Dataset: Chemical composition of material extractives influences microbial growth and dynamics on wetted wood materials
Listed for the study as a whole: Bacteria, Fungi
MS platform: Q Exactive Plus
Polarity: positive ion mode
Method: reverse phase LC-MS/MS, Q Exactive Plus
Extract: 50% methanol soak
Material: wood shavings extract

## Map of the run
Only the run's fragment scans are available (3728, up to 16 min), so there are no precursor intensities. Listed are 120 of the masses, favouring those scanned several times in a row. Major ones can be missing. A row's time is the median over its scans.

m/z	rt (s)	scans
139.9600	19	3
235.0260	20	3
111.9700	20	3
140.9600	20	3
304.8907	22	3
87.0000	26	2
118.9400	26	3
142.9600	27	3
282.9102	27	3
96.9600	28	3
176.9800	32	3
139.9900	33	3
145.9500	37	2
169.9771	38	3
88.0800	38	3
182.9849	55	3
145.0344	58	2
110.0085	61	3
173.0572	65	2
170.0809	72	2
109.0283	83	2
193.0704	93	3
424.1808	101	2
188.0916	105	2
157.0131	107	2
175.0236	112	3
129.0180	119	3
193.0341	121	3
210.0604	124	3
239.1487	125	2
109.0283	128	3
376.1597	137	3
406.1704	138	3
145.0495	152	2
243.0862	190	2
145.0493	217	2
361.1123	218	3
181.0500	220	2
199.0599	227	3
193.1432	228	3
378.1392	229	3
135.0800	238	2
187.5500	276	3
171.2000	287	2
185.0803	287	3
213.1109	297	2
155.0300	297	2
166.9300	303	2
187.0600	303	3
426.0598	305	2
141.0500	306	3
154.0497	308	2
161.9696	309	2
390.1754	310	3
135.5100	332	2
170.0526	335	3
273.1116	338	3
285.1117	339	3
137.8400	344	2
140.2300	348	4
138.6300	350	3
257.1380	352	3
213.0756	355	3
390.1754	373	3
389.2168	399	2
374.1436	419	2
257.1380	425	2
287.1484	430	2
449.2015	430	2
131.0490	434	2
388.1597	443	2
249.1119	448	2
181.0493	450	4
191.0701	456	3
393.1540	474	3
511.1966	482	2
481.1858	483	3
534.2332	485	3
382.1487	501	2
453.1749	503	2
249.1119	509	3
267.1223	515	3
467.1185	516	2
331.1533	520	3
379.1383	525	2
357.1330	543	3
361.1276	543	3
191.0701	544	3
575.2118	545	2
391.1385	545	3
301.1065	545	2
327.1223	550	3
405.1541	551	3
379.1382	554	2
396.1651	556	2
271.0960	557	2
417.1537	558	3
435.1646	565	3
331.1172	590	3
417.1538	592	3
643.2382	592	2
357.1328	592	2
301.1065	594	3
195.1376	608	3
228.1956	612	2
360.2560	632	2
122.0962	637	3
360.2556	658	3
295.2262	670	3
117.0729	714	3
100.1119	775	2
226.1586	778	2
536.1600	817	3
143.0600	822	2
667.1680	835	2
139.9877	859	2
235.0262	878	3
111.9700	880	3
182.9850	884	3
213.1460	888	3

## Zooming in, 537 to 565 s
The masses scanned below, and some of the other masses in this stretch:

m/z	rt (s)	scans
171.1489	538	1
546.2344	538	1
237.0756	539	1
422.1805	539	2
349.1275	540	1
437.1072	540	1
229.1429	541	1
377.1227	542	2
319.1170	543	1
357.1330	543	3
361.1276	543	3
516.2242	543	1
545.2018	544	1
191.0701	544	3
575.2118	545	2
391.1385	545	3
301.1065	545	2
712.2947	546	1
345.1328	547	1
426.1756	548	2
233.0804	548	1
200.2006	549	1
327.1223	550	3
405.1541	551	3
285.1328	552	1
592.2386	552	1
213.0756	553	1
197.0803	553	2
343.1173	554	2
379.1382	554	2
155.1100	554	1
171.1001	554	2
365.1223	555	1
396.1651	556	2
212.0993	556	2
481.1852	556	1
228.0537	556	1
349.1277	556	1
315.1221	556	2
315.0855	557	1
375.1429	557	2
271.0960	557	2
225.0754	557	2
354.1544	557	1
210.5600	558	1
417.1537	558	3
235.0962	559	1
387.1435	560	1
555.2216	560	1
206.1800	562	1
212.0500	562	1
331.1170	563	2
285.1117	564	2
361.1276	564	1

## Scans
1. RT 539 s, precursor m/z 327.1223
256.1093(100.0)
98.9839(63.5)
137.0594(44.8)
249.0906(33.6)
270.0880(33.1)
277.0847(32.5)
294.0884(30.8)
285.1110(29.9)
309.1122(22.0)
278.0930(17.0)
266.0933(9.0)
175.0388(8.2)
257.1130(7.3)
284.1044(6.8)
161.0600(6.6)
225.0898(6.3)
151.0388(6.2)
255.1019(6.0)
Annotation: C19H19O5+; most likely C19H18O5 as [M+H]+. No structure assigned. Confidence 0.82.
Peaks:
- 137.0594 C8H9O2+ (C11H10O3 lost)
- 151.0388 C8H7O3+ (C11H12O2 lost)
- 161.0600 C10H9O2+ (C9H10O3 lost)
- 175.0388 C10H7O3+ (C9H12O2 lost)
- 225.0898 C15H13O2+ (C4H6O3 lost)
- 249.0906 C17H13O2+ (C2H6O3 lost)
- 255.1019 C16H15O3+ (C3H4O2 lost)
- 256.1093 C16H16O3+•
- 270.0880 C16H14O4+•
- 277.0847 C18H13O3+
- 278.0930 C18H14O3+•
- 285.1110 C17H17O4+ (C2H2O lost)
- 294.0884 C18H14O4+•
- 309.1122 C19H17O4+ (H2O lost)

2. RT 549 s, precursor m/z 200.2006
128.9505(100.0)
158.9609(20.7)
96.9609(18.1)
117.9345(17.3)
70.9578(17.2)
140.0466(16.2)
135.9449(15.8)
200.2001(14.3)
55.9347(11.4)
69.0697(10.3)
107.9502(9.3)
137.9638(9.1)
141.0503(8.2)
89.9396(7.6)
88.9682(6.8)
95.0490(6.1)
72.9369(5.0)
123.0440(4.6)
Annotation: Ion formula probably C12H26NO+. A better scan would help confirm this. Some main peaks are unassigned, so the spectrum may be mixed.

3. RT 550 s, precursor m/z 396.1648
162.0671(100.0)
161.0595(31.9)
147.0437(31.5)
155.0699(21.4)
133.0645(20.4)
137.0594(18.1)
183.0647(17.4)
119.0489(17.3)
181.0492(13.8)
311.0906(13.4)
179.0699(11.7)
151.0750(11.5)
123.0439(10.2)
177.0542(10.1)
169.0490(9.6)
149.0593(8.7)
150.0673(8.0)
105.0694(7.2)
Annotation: [M+NH4]+ of C19H22O8; probably COC(=O)c1ccc(OC(CO)C(O)c2ccc(O)c(OC)c2)c(OC)c1 or a near isomer. Confidence 0.80.
Ranked candidates for C19H22O8 [M+NH4]+:
- COC(=O)c1ccc(OC(CO)C(O)c2ccc(O)c(OC)c2)c(OC)c1 (0.10)
- COc1cc(C(O)C(CO)Oc2c(OC)cc(C=O)cc2OC)ccc1O (0.07)
- none of these (0.83)
Peaks:
- 105.0694 C8H9+
- 119.0489 C8H7O+
- 123.0439 C7H7O2+
- 133.0645 C9H9O+
- 137.0594 C8H9O2+
- 147.0437 C9H7O2+
- 149.0593 C9H9O2+
- 151.0750 C9H11O2+
- 155.0699 C8H11O3+
- 161.0595 C10H9O2+
- 162.0671 C10H10O2+•
- 169.0490 C8H9O4+
- 177.0542 C10H9O3+
- 179.0699 C10H11O3+
- 181.0492 C9H9O4+
- 183.0647 C9H11O4+
- 311.0906 C18H15O5+

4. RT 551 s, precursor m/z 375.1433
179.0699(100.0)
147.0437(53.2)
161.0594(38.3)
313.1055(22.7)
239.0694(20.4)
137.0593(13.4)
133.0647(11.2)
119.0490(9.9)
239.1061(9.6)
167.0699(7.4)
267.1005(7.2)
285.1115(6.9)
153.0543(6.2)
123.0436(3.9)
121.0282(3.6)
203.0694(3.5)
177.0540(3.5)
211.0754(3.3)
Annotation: C20H23O7+; most likely C20H22O7 as [M+H]+. No structure assigned. Confidence 0.78.
Peaks:
- 119.0490 C8H7O+
- 133.0647 C9H9O+
- 137.0593 C8H9O2+
- 147.0437 C9H7O2+
- 153.0543 C8H9O3+
- 161.0594 C10H9O2+
- 167.0699 C9H11O3+
- 179.0699 C10H11O3+ (C10H12O4 lost)
- 239.0694 C15H11O3+ (C5H12O4 lost)
- 239.1061 C16H15O2+ (C4H8O5 lost)
- 267.1005 C17H15O3+ (C3H8O4 lost)
- 285.1115 C17H17O4+ (C3H6O3 lost)
- 313.1055 C18H17O5+ (C2H6O2 lost)

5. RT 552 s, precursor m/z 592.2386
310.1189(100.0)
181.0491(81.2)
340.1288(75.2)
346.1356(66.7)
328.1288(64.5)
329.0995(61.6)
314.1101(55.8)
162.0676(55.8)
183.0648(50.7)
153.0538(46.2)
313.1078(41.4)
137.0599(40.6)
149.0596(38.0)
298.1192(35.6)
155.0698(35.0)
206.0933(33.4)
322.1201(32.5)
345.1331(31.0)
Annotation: Ion formula probably C29H38NO12+. Confidence 0.58.
Peaks:
- 137.0599 C8H9O2+
- 149.0596 C9H9O2+
- 153.0538 C8H9O3+
- 155.0698 C8H11O3+
- 162.0676 C10H10O2+•
- 181.0491 C9H9O4+
- 183.0648 C9H11O4+
- 206.0933 C12H14O3+•
- 298.1192 C18H18O4+•
- 310.1189 C19H18O4+•
- 313.1078 C18H17O5+
- 314.1101 C25H14+•
- 322.1201 C20H18O4+•
- 328.1288 C19H20O5+•
- 340.1288 C20H20O5+•
- 345.1331 C19H21O6+
- 346.1356 C11H24NO11+

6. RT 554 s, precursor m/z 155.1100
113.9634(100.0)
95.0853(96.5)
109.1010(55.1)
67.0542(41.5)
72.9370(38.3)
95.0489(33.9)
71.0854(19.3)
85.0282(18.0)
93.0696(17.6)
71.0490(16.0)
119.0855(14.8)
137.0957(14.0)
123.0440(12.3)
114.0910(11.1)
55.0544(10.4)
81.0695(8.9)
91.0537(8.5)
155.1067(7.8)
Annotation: No formula scored well. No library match.

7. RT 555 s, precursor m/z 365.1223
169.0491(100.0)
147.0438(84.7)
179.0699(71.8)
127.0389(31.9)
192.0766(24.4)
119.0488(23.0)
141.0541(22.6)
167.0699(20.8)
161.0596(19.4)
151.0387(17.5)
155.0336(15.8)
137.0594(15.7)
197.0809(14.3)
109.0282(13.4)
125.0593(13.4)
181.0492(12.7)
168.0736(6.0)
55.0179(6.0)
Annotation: [2M+H]+ of C9H10O4; best candidate, uncertain: Syringaldehyde, COc1cc(C=O)cc(OC)c1O. Another ion of the same compound would help confirm this. Confidence 0.66.
Peaks:
- 55.0179 C3H3O+
- 109.0282 C6H5O2+
- 119.0488 C8H7O+
- 125.0593 C7H9O2+
- 127.0389 C6H7O3+
- 137.0594 C8H9O2+
- 141.0541 C7H9O3+
- 147.0438 C9H7O2+
- 151.0387 C8H7O3+
- 155.0336 C7H7O4+
- 161.0596 C10H9O2+
- 167.0699 C9H11O3+ (C9H10O5 lost)
- 169.0491 C8H9O4+ (C10H12O4 lost)
- 179.0699 C10H11O3+ (C8H10O5 lost)
- 181.0492 C9H9O4+ (C9H12O4 lost)
- 197.0809 C10H13O4+ (C8H8O4 lost)

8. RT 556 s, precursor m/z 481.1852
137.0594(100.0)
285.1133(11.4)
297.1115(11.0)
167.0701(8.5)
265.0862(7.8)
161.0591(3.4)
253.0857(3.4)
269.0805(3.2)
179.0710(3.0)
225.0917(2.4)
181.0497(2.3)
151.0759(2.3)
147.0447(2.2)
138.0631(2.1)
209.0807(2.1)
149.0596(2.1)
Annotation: Ion formula probably C27H29O8+. Confidence 0.86.
Peaks:
- 137.0594 C8H9O2+
- 167.0701 C9H11O3+
- 265.0862 C17H13O3+
- 285.1133 C17H17O4+ (C10H12O4 lost)
- 297.1115 C18H17O4+ (C9H12O4 lost)

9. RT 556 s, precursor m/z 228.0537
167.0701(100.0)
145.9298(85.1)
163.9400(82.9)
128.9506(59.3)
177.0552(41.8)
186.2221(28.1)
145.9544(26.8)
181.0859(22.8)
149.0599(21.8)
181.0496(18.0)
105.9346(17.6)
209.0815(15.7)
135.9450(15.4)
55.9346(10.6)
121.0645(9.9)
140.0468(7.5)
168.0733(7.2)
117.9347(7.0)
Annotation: No formula scored well. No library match.

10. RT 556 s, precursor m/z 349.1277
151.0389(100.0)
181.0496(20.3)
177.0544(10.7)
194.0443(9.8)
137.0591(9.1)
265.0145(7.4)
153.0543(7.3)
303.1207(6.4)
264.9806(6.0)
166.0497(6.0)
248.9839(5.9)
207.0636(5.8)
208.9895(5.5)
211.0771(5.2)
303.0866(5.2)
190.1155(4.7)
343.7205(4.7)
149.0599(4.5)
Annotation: Ion formula C18H21O7+; adduct and structure open. Confidence 0.98.
Peaks:
- 137.0591 C8H9O2+
- 149.0599 C9H9O2+
- 151.0389 C8H7O3+ (C10H14O4 lost)
- 153.0543 C8H9O3+ (C10H12O4 lost)
- 177.0544 C10H9O3+ (C8H12O4 lost)
- 181.0496 C9H9O4+ (C9H12O3 lost)
- 303.0866 C16H15O6+ (C2H6O lost)
- 303.1207 C17H19O5+ (CH2O2 lost)

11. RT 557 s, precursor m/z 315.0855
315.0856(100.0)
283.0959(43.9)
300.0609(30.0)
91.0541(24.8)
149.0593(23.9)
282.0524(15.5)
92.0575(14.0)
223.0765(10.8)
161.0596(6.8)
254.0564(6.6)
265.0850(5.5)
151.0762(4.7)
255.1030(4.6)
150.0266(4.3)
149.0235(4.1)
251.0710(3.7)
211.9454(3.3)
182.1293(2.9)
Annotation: C17H15O6+; most likely C17H14O6 as [M+H]+. No structure assigned. Confidence 0.97.
Peaks:
- 91.0541 C7H7+
- 149.0235 C8H5O3+ (C9H10O3 lost)
- 149.0593 C9H9O2+ (C8H6O4 lost)
- 161.0596 C10H9O2+ (C7H6O4 lost)
- 251.0710 C16H11O3+ (CH2O2 + H2O lost)
- 254.0564 C15H10O4+•
- 282.0524 C16H10O5+•
- 300.0609 C16H12O6+•
- 315.0856 precursor

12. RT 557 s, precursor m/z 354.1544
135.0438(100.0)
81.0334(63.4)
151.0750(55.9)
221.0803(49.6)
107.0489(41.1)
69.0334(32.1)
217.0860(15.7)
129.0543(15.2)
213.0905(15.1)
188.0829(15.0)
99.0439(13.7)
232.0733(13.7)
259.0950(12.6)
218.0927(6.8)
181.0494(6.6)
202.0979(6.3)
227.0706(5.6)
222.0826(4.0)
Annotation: C17H24NO7+; most likely C17H20O7 as [M+NH4]+. No structure assigned. Confidence 0.89.
Peaks:
- 69.0334 C4H5O+
- 81.0334 C5H5O+
- 99.0439 C5H7O2+
- 107.0489 C7H7O+
- 129.0543 C6H9O3+
- 135.0438 C8H7O2+
- 151.0750 C9H11O2+
- 181.0494 C9H9O4+ (C8H15NO3 lost)
- 188.0829 C12H12O2+•
- 213.0905 C14H13O2+
- 217.0860 C13H13O3+ (C4H11NO4 lost)
- 221.0803 C12H13O4+ (C5H11NO3 lost)
- 227.0706 C14H11O3+
- 232.0733 C13H12O4+•
- 259.0950 C15H15O4+

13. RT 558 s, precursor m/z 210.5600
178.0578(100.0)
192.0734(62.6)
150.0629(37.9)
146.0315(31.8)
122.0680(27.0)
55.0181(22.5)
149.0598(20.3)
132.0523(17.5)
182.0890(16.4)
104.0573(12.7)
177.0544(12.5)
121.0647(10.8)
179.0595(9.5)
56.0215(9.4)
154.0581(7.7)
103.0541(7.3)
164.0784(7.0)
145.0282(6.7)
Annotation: No formula scored well. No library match.

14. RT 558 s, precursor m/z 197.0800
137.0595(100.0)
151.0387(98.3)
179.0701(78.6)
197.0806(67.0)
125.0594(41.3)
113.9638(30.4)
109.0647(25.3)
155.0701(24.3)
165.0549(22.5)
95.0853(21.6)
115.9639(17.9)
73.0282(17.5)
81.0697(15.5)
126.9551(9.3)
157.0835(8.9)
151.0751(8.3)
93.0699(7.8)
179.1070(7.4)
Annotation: C10H13O4+; most likely C10H12O4 as [M+H]+. No structure assigned. Confidence 0.74.
Peaks:
- 73.0282 C3H5O2+ (C7H8O2 lost)
- 81.0697 C6H9+ (C4H4O4 lost)
- 93.0699 C7H9+ (C3H4O4 lost)
- 95.0853 C7H11+ (C3H2O4 lost)
- 109.0647 C7H9O+ (C3H4O3 lost)
- 125.0594 C7H9O2+ (C3H4O2 lost)
- 137.0595 C8H9O2+ (C2H4O2 lost)
- 151.0387 C8H7O3+ (C2H6O lost)
- 151.0751 C9H11O2+ (CH2O2 lost)
- 155.0701 C8H11O3+ (C2H2O lost)
- 165.0549 C9H9O3+ (CH4O lost)
- 179.0701 C10H11O3+ (H2O lost)
- 197.0806 precursor

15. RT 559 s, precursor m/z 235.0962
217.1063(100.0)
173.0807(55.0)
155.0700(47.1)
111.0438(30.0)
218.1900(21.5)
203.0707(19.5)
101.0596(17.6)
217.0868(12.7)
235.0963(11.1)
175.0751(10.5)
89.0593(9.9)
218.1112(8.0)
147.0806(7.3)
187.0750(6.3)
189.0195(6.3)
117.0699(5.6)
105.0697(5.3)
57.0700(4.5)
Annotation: C13H15O4+; most likely C13H14O4 as [M+H]+. No structure assigned.

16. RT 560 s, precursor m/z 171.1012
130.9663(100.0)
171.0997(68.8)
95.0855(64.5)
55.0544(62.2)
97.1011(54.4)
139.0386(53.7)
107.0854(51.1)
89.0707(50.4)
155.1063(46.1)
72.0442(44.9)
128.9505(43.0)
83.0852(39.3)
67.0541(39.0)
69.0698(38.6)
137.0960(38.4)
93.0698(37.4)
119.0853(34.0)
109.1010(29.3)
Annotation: Mass differences fit CH2O2 + H2O to 107.0854, C2H2O3 to 97.1011. Fragments with one fitting formula: 137.0960 C9H13O+, 119.0853 C9H11+, 109.1010 C8H13+, 107.0854 C8H11+, 97.1011 C7H13+, 95.0855 C7H11+, 93.0698 C7H9+, 83.0852 C6H11+, 69.0698 C5H9+, 67.0541 C5H7+, 55.0544 C4H7+. No formula scored well. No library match.

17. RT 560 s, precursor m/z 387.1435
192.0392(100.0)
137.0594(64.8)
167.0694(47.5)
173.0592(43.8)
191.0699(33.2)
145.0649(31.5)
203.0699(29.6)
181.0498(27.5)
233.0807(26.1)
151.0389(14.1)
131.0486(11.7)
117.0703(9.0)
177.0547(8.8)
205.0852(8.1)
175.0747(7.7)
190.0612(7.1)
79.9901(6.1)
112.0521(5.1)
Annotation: Ion formula C21H23O7+; adduct and structure open. Confidence 1.00.
Peaks:
- 117.0703 C9H9+
- 131.0486 C9H7O+
- 137.0594 C8H9O2+
- 145.0649 C10H9O+
- 151.0389 C8H7O3+
- 167.0694 C9H11O3+
- 173.0592 C11H9O2+
- 175.0747 C11H11O2+
- 177.0547 C10H9O3+
- 181.0498 C9H9O4+
- 191.0699 C11H11O3+ (C10H12O4 lost)
- 203.0699 C12H11O3+ (C9H12O4 lost)
- 205.0852 C12H13O3+ (C9H10O4 lost)
- 233.0807 C13H13O4+ (C8H10O3 lost)

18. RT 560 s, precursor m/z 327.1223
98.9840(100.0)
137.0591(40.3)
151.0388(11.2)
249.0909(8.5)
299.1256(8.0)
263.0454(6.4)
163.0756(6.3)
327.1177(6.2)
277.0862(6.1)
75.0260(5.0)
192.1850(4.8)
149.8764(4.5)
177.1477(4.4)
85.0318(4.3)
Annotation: Ion formula C19H19O5+; adduct and structure open. A better scan would help confirm this. Some main peaks are unassigned, so the spectrum may be mixed.

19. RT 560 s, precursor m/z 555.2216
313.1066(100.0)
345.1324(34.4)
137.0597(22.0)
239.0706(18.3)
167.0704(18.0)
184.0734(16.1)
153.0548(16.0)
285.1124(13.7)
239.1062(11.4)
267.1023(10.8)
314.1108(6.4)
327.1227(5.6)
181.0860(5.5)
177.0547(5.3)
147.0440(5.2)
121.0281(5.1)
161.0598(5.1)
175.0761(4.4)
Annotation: Ion formula probably C30H35O10+. Confidence 0.58.
Peaks:
- 121.0281 C7H5O2+
- 137.0597 C8H9O2+
- 147.0440 C9H7O2+
- 153.0548 C8H9O3+
- 161.0598 C10H9O2+
- 167.0704 C9H11O3+
- 175.0761 C11H11O2+
- 177.0547 C10H9O3+
- 181.0860 C10H13O3+
- 239.0706 C15H11O3+
- 239.1062 C16H15O2+
- 267.1023 C17H15O3+
- 285.1124 C17H17O4+
- 313.1066 C18H17O5+
- 327.1227 C19H19O5+
- 345.1324 C19H21O6+

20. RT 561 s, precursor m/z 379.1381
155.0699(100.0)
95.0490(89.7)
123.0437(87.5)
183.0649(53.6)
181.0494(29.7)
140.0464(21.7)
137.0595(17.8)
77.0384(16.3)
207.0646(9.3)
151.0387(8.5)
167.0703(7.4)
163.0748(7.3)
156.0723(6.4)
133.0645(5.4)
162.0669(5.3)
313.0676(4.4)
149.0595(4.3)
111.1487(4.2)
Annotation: Elutes with scan 3, and the two masses fit one molecule, C19H22O8, as [M+NH4]+ there and [M+H]+ here. So this ion is probably C19H23O8+.
Ranked candidates for C19H22O8 [M+H]+:
- COc1cc(C(=O)C(CO)Oc2c(OC)cccc2OC)cc(OC)c1O (0.18)
- COc1cc(C(CO)C(=O)c2cc(OC)c(O)c(OC)c2)c(OC)cc1O (0.04)
- none of these (0.78)
Peaks:
- 77.0384 C6H5+
- 95.0490 C6H7O+
- 123.0437 C7H7O2+
- 133.0645 C9H9O+
- 137.0595 C8H9O2+
- 140.0464 C7H8O3+•
- 149.0595 C9H9O2+
- 151.0387 C8H7O3+
- 155.0699 C8H11O3+
- 163.0748 C10H11O2+
- 167.0703 C9H11O3+
- 181.0494 C9H9O4+ (C10H14O4 lost)
- 183.0649 C9H11O4+ (C10H12O4 lost)
- 207.0646 C11H11O4+ (C8H12O4 lost)

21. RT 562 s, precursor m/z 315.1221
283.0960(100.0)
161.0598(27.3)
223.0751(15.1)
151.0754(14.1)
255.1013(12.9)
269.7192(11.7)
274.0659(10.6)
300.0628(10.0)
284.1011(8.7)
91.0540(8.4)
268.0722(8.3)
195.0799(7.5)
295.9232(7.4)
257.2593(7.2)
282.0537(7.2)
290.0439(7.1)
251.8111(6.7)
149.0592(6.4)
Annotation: C18H19O5+; most likely C18H18O5 as [M+H]+. No structure assigned. A better scan would help confirm this. Confidence 0.77.
Peaks:
- 91.0540 C7H7+
- 149.0592 C9H9O2+ (C9H10O3 lost)
- 151.0754 C9H11O2+ (C9H8O3 lost)
- 161.0598 C10H9O2+ (C8H10O3 lost)
- 195.0799 C14H11O+ (C4H8O4 lost)
- 223.0751 C15H11O2+ (C3H8O3 lost)
- 255.1013 C16H15O3+ (C2H4O2 lost)
- 283.0960 C17H15O4+ (CH4O lost)

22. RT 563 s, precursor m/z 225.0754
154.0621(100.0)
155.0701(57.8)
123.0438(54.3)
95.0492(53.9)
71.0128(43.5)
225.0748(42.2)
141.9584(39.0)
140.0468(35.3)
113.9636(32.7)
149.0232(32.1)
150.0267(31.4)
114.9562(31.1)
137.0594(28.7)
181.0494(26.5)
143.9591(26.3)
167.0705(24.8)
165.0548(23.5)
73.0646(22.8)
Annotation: C11H13O5+; most likely C11H12O5 as [M+H]+. No structure assigned. Confidence 0.96.
Ranked candidates for C11H12O5 [M+H]+:
- 1-(4-hydroxy-3,5-dimethoxy-phenyl)-propane-1,2-dione, COc1cc(C(=O)C(C)=O)cc(OC)c1O (0.06)
- (2,6-dimethoxyphenyl) 2-oxopropanoate, COc1cccc(OC)c1OC(=O)C(C)=O (0.04)
- 3-(4-hydroxy-3,5-dimethoxyphenyl)-3-oxopropanal, COc1cc(C(=O)CC=O)cc(OC)c1O (0.03)
- none of these (0.87)
Peaks:
- 71.0128 C3H3O2+ (C8H10O3 lost)
- 73.0646 C4H9O+ (C7H4O4 lost)
- 95.0492 C6H7O+ (C5H6O4 lost)
- 123.0438 C7H7O2+ (C4H6O3 lost)
- 137.0594 C8H9O2+ (C3H4O3 lost)
- 140.0468 C7H8O3+•
- 149.0232 C8H5O3+ (C3H8O2 lost)
- 154.0621 C8H10O3+•
- 155.0701 C8H11O3+ (C3H2O2 lost)
- 165.0548 C9H9O3+ (C2H4O2 lost)
- 167.0705 C9H11O3+ (C2H2O2 lost)
- 181.0494 C9H9O4+ (C2H4O lost)
- 225.0748 precursor

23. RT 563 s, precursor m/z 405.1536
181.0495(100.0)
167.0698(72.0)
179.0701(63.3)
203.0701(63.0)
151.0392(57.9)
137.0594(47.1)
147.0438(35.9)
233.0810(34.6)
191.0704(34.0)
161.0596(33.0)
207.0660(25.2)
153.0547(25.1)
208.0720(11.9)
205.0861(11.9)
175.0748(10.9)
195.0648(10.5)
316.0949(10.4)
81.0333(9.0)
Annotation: C21H25O8+; most likely C21H24O8 as [M+H]+. No structure assigned. Confidence 0.74.
Ranked candidates for C21H24O8 [M+H]+:
- COc1cc(C=CCO)ccc1OC(CO)C(=O)c1cc(OC)c(O)c(OC)c1 (in silico) (0.10)
- Nitidanin, COc1cc(C2Oc3cc(C=CCO)cc(OC)c3OC2CO)cc(OC)c1O (0.07)
- COc1cc(O)cc(C2OCC3(O)C(c4cc(OC)c(O)c(OC)c4)OCC23)c1 (0.05)
- none of these (0.78)
Peaks:
- 81.0333 C5H5O+
- 137.0594 C8H9O2+
- 147.0438 C9H7O2+
- 151.0392 C8H7O3+
- 153.0547 C8H9O3+
- 161.0596 C10H9O2+
- 167.0698 C9H11O3+
- 175.0748 C11H11O2+
- 179.0701 C10H11O3+
- 181.0495 C9H9O4+
- 191.0704 C11H11O3+
- 195.0648 C10H11O4+
- 203.0701 C12H11O3+
- 205.0861 C12H13O3+
- 207.0660 C11H11O4+ (C10H14O4 lost)
- 233.0810 C13H13O4+ (C8H12O4 lost)
- 316.0949 C17H16O6+•

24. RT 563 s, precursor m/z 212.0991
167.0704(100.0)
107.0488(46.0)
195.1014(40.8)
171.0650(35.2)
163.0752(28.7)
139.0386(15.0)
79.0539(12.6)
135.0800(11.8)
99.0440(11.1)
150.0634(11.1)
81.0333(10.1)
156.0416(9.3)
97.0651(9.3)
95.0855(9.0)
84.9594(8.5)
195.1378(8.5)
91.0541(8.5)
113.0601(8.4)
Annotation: Ion formula probably C11H15O4+. What was isolated is the M+1 isotope of that ion. Confidence 0.70.

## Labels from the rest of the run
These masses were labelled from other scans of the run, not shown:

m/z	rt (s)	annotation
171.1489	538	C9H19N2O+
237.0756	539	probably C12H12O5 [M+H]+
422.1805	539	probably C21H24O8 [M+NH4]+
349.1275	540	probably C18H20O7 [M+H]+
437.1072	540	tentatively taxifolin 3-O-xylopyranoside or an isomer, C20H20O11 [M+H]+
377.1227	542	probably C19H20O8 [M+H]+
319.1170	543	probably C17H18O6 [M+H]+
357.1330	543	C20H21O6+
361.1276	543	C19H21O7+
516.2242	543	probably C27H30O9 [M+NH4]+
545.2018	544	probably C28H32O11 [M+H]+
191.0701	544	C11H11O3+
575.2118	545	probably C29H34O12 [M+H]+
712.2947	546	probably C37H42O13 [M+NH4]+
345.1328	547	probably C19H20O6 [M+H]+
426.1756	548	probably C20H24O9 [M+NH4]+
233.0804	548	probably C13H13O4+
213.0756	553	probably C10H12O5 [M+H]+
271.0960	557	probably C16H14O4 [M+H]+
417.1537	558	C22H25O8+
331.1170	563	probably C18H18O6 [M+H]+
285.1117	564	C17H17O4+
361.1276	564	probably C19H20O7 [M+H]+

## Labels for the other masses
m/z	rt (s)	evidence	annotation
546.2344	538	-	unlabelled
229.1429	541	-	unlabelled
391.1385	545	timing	probably [M+H-H2O]+ of the molecule that gives 426.1756 (C20H24O9)
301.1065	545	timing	probably [M+H-H2O]+ of the molecule that gives 319.1170 (C17H18O6)
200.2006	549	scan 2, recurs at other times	tentatively C12H26NO+ (the spectrum may be mixed) (perhaps background, or a peak's tail)
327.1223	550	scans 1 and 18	probably C19H18O5 [M+H]+
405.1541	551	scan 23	probably C21H24O8 [M+H]+
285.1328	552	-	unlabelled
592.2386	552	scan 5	tentatively C29H38NO12+
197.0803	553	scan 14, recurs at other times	probably C10H12O4 [M+H]+ (perhaps background, or a peak's tail)
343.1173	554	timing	probably [M+H-2H2O]+ of the molecule that gives 396.1651 (C19H22O8)
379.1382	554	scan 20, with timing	probably [M+H]+ of the molecule that gives 396.1651 (C19H22O8)
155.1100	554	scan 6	unlabelled
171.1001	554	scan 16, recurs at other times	unlabelled (perhaps background, or a peak's tail)
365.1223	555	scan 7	tentatively Syringaldehyde, C9H10O4 [2M+H]+
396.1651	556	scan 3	likely COC(=O)c1ccc(OC(CO)C(O)c2ccc(O)c(OC)c2)c(OC)c1 or an isomer, C19H22O8 [M+NH4]+
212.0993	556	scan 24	perhaps an isotope peak of C11H15O4+
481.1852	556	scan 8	tentatively C27H29O8+
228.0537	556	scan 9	unlabelled
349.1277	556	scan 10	C18H21O7+
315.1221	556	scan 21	probably C18H18O5 [M+H]+
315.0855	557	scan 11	probably C17H14O6 [M+H]+
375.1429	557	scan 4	probably C20H22O7 [M+H]+
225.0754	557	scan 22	probably C11H12O5 [M+H]+
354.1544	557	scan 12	probably C17H20O7 [M+NH4]+
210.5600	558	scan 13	unlabelled
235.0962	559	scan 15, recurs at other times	probably C13H14O4 [M+H]+ (perhaps background, or a peak's tail)
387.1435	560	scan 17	C21H23O7+
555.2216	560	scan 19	tentatively C30H35O10+
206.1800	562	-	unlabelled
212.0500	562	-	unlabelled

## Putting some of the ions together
- At 543 s, 2 masses probably come from one molecule, C17H18O6: 319.1170 [M+H]+ and 301.1065 [M+H-H2O]+.
- At 548 s, 2 masses probably come from one molecule, C20H24O9: 426.1756 [M+NH4]+ and 391.1385 [M+H-H2O]+.
- At 556 s, 3 masses probably come from one molecule, likely COC(=O)c1ccc(OC(CO)C(O)c2ccc(O)c(OC)c2)c(OC)c1 or an isomer (C19H22O8): 396.1651 [M+NH4]+, 379.1382 [M+H]+ and 343.1173 [M+H-2H2O]+.